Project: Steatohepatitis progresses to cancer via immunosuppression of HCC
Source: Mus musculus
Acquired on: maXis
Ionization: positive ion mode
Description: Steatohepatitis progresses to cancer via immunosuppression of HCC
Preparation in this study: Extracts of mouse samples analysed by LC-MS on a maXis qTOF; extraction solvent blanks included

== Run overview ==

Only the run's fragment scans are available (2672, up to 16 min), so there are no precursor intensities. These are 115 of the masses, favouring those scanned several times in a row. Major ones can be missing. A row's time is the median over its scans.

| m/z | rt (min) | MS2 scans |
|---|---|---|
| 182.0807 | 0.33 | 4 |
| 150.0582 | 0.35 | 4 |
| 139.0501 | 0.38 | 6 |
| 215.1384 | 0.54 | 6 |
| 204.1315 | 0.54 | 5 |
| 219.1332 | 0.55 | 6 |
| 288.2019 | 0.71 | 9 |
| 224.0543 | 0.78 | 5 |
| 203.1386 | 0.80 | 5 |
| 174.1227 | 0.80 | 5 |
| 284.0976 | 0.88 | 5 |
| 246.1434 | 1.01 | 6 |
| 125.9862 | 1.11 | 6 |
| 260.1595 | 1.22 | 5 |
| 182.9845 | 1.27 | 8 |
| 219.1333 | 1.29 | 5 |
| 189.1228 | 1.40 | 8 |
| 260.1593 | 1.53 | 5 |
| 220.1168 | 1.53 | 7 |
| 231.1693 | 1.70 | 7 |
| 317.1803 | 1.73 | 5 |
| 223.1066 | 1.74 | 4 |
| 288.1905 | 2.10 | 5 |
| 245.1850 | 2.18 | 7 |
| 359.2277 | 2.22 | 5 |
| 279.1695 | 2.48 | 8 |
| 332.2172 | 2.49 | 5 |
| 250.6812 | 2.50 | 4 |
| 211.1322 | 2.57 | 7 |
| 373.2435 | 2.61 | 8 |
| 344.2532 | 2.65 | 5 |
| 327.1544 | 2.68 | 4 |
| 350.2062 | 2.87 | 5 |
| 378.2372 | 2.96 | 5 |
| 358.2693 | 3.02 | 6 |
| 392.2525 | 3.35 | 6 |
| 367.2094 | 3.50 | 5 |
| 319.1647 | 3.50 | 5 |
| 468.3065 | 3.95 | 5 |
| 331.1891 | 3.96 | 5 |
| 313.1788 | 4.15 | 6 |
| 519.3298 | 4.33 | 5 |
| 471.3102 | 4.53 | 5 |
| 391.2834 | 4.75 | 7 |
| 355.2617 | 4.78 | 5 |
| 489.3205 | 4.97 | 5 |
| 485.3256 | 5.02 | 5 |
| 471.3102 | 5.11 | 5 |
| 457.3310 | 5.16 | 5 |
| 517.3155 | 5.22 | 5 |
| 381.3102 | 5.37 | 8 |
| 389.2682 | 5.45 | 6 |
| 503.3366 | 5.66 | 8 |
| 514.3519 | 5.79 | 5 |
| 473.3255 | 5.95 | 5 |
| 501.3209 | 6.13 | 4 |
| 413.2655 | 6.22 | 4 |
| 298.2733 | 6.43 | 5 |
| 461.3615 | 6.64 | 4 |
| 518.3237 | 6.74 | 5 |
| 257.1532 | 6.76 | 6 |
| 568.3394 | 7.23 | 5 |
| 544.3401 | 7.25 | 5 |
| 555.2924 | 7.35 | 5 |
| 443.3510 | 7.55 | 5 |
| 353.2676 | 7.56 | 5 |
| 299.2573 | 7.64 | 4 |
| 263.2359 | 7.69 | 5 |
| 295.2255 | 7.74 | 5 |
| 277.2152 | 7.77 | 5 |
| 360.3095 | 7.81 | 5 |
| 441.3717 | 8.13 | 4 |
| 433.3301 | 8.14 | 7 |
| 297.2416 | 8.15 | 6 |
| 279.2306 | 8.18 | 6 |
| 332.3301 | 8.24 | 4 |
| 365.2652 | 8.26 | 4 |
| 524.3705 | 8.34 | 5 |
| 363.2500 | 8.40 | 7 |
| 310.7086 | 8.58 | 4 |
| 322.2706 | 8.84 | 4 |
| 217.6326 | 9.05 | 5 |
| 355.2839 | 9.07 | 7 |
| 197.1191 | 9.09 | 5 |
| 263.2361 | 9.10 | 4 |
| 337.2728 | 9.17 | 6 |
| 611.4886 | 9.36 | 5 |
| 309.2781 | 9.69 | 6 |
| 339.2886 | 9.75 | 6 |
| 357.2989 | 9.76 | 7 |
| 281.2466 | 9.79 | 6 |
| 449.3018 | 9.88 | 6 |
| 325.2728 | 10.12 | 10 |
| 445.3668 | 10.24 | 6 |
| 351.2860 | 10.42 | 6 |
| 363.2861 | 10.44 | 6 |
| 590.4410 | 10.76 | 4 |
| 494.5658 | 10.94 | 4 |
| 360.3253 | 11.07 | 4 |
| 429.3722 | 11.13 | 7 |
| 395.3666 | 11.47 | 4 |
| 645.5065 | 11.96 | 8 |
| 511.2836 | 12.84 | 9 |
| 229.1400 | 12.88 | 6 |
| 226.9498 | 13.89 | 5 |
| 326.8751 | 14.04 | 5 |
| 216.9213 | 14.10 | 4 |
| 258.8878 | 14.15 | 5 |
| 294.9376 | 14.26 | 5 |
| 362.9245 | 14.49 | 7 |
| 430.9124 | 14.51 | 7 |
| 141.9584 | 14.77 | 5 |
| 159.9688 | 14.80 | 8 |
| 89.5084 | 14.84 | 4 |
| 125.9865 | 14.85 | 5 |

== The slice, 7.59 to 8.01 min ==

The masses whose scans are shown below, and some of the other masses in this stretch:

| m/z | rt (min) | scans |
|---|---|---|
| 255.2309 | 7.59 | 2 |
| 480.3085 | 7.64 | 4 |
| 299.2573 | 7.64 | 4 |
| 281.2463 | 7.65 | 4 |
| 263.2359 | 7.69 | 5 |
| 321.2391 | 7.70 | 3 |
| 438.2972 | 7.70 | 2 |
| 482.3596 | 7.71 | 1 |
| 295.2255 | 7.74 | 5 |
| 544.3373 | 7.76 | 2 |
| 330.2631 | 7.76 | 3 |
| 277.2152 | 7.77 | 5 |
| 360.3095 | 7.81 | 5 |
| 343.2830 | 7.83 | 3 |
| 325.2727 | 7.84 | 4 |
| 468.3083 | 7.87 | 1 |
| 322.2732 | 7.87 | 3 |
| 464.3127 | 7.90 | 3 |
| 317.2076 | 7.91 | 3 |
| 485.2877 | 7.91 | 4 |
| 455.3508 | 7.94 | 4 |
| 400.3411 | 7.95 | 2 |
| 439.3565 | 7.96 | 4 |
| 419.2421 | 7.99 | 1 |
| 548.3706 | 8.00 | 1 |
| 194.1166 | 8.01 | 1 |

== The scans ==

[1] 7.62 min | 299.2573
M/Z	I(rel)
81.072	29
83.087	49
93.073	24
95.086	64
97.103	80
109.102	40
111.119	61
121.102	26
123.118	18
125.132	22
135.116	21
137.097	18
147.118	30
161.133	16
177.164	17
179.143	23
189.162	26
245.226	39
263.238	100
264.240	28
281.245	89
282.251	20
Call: Ion formula C18H35O3+; adduct and structure open. This scan alone may not settle the call.

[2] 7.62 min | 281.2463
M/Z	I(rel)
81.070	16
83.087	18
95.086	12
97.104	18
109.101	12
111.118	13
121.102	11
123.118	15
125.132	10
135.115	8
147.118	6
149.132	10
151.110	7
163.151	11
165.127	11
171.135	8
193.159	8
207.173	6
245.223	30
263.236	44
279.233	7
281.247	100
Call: Ion formula C18H33O2+; adduct and structure open.

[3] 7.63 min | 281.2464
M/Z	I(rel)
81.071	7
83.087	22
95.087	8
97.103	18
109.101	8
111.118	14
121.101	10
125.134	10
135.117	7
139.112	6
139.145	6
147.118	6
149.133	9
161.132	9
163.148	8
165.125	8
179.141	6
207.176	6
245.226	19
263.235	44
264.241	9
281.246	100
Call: Ion formula C18H33O2+; adduct and structure open. This scan alone may not settle the call.

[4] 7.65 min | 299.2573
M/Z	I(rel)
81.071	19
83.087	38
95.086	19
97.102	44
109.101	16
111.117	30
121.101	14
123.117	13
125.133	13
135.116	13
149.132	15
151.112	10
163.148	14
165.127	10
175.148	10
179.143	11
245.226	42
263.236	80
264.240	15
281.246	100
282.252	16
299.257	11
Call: Ion formula C18H35O3+; adduct and structure open.
Peak formulas, by exact mass: 109.101 C8H13+; 111.117 C8H15+; 121.101 C9H13+; 123.117 C9H15+; 125.133 C9H17+; 135.116 C10H15+; 149.132 C11H17+; 151.112 C10H15O+; 163.148 C12H19+; 245.226 C18H29+ loss of 3 H2O; 263.236 C18H31O+ loss of 2 H2O; 281.246 C18H33O2+ loss of H2O; 299.257 precursor

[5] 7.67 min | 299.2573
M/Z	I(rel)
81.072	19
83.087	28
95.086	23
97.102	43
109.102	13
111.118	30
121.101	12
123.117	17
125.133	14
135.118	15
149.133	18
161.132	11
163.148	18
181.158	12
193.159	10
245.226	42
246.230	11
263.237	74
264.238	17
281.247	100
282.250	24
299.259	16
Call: Ion formula C18H35O3+; adduct and structure open.
Peak formulas, by exact mass: 109.102 C8H13+; 121.101 C9H13+; 123.117 C9H15+; 125.133 C9H17+; 149.133 C11H17+; 161.132 C12H17+; 163.148 C12H19+; 181.158 C12H21O+; 245.226 C18H29+ loss of 3 H2O; 263.237 C18H31O+ loss of 2 H2O; 281.247 C18H33O2+ loss of H2O; 299.259 precursor

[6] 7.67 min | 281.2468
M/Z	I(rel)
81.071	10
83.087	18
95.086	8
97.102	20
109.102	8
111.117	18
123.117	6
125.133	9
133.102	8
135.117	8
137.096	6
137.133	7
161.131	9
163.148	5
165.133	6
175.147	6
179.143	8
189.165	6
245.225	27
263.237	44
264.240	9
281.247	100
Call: C18H33O2+; most likely C18H32O2 as [M+H]+. No structure assigned. Class: Fatty Acyls.
Peak formulas, by exact mass: 81.071 C6H9+; 97.102 C7H13+; 109.102 C8H13+; 111.117 C8H15+; 123.117 C9H15+; 125.133 C9H17+; 135.117 C10H15+; 137.096 C9H13O+; 137.133 C10H17+; 163.148 C12H19+; 179.143 C12H19O+; 245.225 C18H29+ loss of 2 H2O; 263.237 C18H31O+ loss of H2O; 281.247 precursor

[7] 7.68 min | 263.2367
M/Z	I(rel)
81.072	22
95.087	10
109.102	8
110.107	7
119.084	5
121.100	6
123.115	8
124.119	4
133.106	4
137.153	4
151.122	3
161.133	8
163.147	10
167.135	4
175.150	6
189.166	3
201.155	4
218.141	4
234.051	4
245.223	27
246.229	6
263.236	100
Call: Comes out with scan 6, and together they fit one molecule, C18H32O2, as [M+H]+ there and [M+H-H2O]+ here. So this ion is probably C18H31O+.

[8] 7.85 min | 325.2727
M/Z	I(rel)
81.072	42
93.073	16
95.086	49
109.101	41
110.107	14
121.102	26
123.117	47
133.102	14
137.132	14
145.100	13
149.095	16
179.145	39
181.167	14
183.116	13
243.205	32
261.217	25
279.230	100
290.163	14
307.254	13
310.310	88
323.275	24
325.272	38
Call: Ion formula C20H37O3+; adduct and structure open.

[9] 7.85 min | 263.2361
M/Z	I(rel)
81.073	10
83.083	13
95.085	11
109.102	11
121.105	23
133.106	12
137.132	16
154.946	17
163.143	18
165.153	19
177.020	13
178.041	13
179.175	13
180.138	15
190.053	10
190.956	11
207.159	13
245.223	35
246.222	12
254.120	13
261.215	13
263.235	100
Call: Appears at about the same time as scan 6, and together they fit one molecule, C18H32O2, as [M+H]+ there and [M+H-H2O]+ here. The ion is then C18H31O+.

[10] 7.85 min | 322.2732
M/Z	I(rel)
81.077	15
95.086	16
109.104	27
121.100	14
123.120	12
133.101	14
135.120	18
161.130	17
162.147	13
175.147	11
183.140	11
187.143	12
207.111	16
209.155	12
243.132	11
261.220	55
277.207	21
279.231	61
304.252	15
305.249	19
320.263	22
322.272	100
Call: Ion formula C20H36NO2+; adduct and structure open.

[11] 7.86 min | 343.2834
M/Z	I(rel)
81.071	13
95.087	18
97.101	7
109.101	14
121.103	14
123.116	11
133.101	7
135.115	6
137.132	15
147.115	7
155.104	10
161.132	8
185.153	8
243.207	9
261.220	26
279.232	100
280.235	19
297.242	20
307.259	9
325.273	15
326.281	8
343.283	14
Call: C20H39O4+; most likely C20H38O4 as [M+H]+. No structure assigned. Class: Fatty Acyls.
Peak formulas, by exact mass: 97.101 C7H13+; 109.101 C8H13+; 123.116 C9H15+; 133.101 C10H13+; 137.132 C10H17+; 161.132 C12H17+; 185.153 C11H21O2+; 261.220 C18H29O+; 279.232 C18H31O2+; 297.242 C18H33O3+ loss of C2H6O; 325.273 C20H37O3+ loss of H2O; 343.283 precursor

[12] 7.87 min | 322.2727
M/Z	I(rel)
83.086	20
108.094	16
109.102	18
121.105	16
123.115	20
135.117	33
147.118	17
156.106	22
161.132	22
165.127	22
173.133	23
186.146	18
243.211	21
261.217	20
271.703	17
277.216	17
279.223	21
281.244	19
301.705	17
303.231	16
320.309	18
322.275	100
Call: Ion formula C20H36NO2+; adduct and structure open.

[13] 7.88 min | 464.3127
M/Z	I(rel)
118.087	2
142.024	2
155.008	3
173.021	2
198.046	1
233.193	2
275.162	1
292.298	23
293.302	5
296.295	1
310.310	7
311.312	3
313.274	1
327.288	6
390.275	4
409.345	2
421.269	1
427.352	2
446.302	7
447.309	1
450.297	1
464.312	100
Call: Tentatively the lipid LPE O-18:2 (C23H46NO6P, [M+H]+).
Peak formulas, by exact mass: 173.021 C3H10O6P+; 292.298 C20H38N+; 296.295 C19H38NO+; 310.310 C20H40NO+; 313.274 C19H37O3+; 327.288 C20H39O3+; 390.275 C20H41NO4P+ loss of C3H6O2; 421.269 C21H42O6P+ loss of C2H5N; 446.302 C23H45NO5P+ loss of H2O; 450.297 C22H45NO6P+ loss of CH2; 464.312 precursor

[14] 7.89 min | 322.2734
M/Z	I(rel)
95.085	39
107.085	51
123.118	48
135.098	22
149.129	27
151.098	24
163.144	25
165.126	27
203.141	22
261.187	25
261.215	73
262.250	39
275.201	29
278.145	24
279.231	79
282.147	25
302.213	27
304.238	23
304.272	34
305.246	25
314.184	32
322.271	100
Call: Ion formula C20H36NO2+; adduct and structure open.

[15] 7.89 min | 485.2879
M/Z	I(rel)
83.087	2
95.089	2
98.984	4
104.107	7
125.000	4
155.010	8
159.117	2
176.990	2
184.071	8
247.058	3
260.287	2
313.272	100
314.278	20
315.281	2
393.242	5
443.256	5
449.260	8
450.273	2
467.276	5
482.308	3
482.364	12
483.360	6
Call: Tentatively the lipid LPG 16:0 (C22H45O9P, [M+H]+). This scan alone may not settle the call.
Peak formulas, by exact mass: 125.000 C2H6O4P+; 155.010 C3H8O5P+; 313.272 C19H37O3+; 467.276 C22H44O8P+ loss of H2O

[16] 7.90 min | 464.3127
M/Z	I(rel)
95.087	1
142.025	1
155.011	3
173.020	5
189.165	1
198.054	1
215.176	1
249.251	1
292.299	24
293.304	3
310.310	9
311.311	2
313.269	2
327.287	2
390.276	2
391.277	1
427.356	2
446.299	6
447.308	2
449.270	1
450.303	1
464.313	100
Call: Tentatively the lipid LPE O-18:2 (C23H46NO6P, [M+H]+).
Peak formulas, by exact mass: 155.011 C3H8O5P+; 173.020 C3H10O6P+; 292.299 C20H38N+; 310.310 C20H40NO+; 327.287 C20H39O3+; 390.276 C20H41NO4P+ loss of C3H6O2; 464.313 precursor

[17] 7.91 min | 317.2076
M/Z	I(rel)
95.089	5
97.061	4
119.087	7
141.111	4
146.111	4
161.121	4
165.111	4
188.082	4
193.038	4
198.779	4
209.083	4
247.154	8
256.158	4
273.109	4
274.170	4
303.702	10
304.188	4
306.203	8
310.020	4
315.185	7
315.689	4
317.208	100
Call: Ion formula C18H30NaO3+; adduct and structure open. This ion alone may not settle the call.

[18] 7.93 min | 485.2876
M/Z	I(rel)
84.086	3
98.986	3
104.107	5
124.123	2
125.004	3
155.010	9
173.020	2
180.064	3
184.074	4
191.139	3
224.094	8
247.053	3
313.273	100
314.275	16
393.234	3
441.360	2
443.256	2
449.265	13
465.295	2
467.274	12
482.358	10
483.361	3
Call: Probably LPG 16:0, C22H45O9P, as [M+H]+. This scan alone may not settle the call.
Peak formulas, by exact mass: 155.010 C3H8O5P+; 313.273 C19H37O3+; 449.265 C22H42O7P+ loss of 2 H2O; 467.274 C22H44O8P+ loss of H2O

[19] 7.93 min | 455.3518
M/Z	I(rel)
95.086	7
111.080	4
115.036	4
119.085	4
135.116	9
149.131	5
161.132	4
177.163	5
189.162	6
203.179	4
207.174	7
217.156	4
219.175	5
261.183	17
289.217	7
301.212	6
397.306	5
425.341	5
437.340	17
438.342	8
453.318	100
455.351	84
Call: C30H47O3+; most likely C30H46O3 as [M+H]+. No structure assigned.

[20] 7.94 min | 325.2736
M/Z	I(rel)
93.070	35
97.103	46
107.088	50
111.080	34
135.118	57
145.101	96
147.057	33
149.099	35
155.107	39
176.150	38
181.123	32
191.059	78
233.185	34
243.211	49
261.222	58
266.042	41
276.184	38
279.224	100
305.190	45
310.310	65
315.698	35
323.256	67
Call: Appears at about the same time as scan 11, and together they fit one molecule, C20H38O4, as [M+H]+ there and [M+H-H2O]+ here. That would make the ion C20H37O3+.

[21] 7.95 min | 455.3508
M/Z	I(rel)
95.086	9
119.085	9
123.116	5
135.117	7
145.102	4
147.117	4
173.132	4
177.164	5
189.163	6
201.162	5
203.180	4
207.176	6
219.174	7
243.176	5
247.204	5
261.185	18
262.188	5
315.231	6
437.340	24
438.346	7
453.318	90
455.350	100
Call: C30H47O3+; most likely C30H46O3 as [M+H]+. No structure assigned.

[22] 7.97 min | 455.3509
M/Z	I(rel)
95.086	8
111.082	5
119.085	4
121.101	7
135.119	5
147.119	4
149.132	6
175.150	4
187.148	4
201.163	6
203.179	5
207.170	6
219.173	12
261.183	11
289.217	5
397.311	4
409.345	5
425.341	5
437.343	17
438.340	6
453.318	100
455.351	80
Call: C30H47O3+; most likely C30H46O3 as [M+H]+. No structure assigned.

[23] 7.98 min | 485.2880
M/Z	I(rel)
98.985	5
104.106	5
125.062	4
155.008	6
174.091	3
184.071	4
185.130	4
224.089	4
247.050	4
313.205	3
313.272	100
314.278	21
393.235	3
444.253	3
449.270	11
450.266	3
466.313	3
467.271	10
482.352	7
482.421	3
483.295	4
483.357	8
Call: Tentatively the lipid LPG 16:0 (C22H45O9P, [M+H]+). This scan alone may not settle the call.
Peak formulas, by exact mass: 313.272 C19H37O3+

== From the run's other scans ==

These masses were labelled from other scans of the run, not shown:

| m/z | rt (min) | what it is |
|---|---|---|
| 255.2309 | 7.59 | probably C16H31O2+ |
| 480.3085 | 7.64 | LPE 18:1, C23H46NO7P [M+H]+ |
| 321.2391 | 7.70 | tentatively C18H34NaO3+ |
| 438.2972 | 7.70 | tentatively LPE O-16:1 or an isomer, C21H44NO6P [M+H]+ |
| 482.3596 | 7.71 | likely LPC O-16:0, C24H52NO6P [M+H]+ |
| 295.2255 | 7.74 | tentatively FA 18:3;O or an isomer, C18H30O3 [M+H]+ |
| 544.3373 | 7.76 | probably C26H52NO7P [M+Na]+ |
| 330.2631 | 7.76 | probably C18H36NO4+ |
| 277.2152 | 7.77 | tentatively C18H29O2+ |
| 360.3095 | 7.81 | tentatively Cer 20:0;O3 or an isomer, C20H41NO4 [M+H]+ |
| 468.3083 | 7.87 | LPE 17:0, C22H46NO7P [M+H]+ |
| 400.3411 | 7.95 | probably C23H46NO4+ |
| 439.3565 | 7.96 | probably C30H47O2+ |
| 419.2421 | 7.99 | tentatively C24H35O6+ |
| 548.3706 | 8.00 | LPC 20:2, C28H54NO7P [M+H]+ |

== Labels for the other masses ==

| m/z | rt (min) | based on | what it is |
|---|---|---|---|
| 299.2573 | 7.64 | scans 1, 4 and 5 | probably C18H35O3+ |
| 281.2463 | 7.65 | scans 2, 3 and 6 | probably C18H32O2 [M+H]+ |
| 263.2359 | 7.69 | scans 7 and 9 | probably C18H31O+ |
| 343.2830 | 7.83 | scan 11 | probably C20H38O4 [M+H]+ |
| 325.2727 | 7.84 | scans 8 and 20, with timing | probably [M+H-H2O]+ of the molecule that gives 343.2830 (C20H38O4) |
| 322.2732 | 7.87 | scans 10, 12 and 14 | probably C20H36NO2+ |
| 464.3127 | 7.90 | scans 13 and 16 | tentatively LPE O-18:2, C23H46NO6P [M+H]+ |
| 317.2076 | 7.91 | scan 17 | probably C18H30NaO3+ |
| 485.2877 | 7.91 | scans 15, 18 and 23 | likely LPG 16:0, C22H45O9P [M+H]+ |
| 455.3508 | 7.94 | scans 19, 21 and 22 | probably C30H46O3 [M+H]+ |
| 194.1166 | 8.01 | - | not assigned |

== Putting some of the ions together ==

- At 7.83 min, 2 masses probably come from one molecule, C20H38O4: 343.2830 [M+H]+ and 325.2727 [M+H-H2O]+.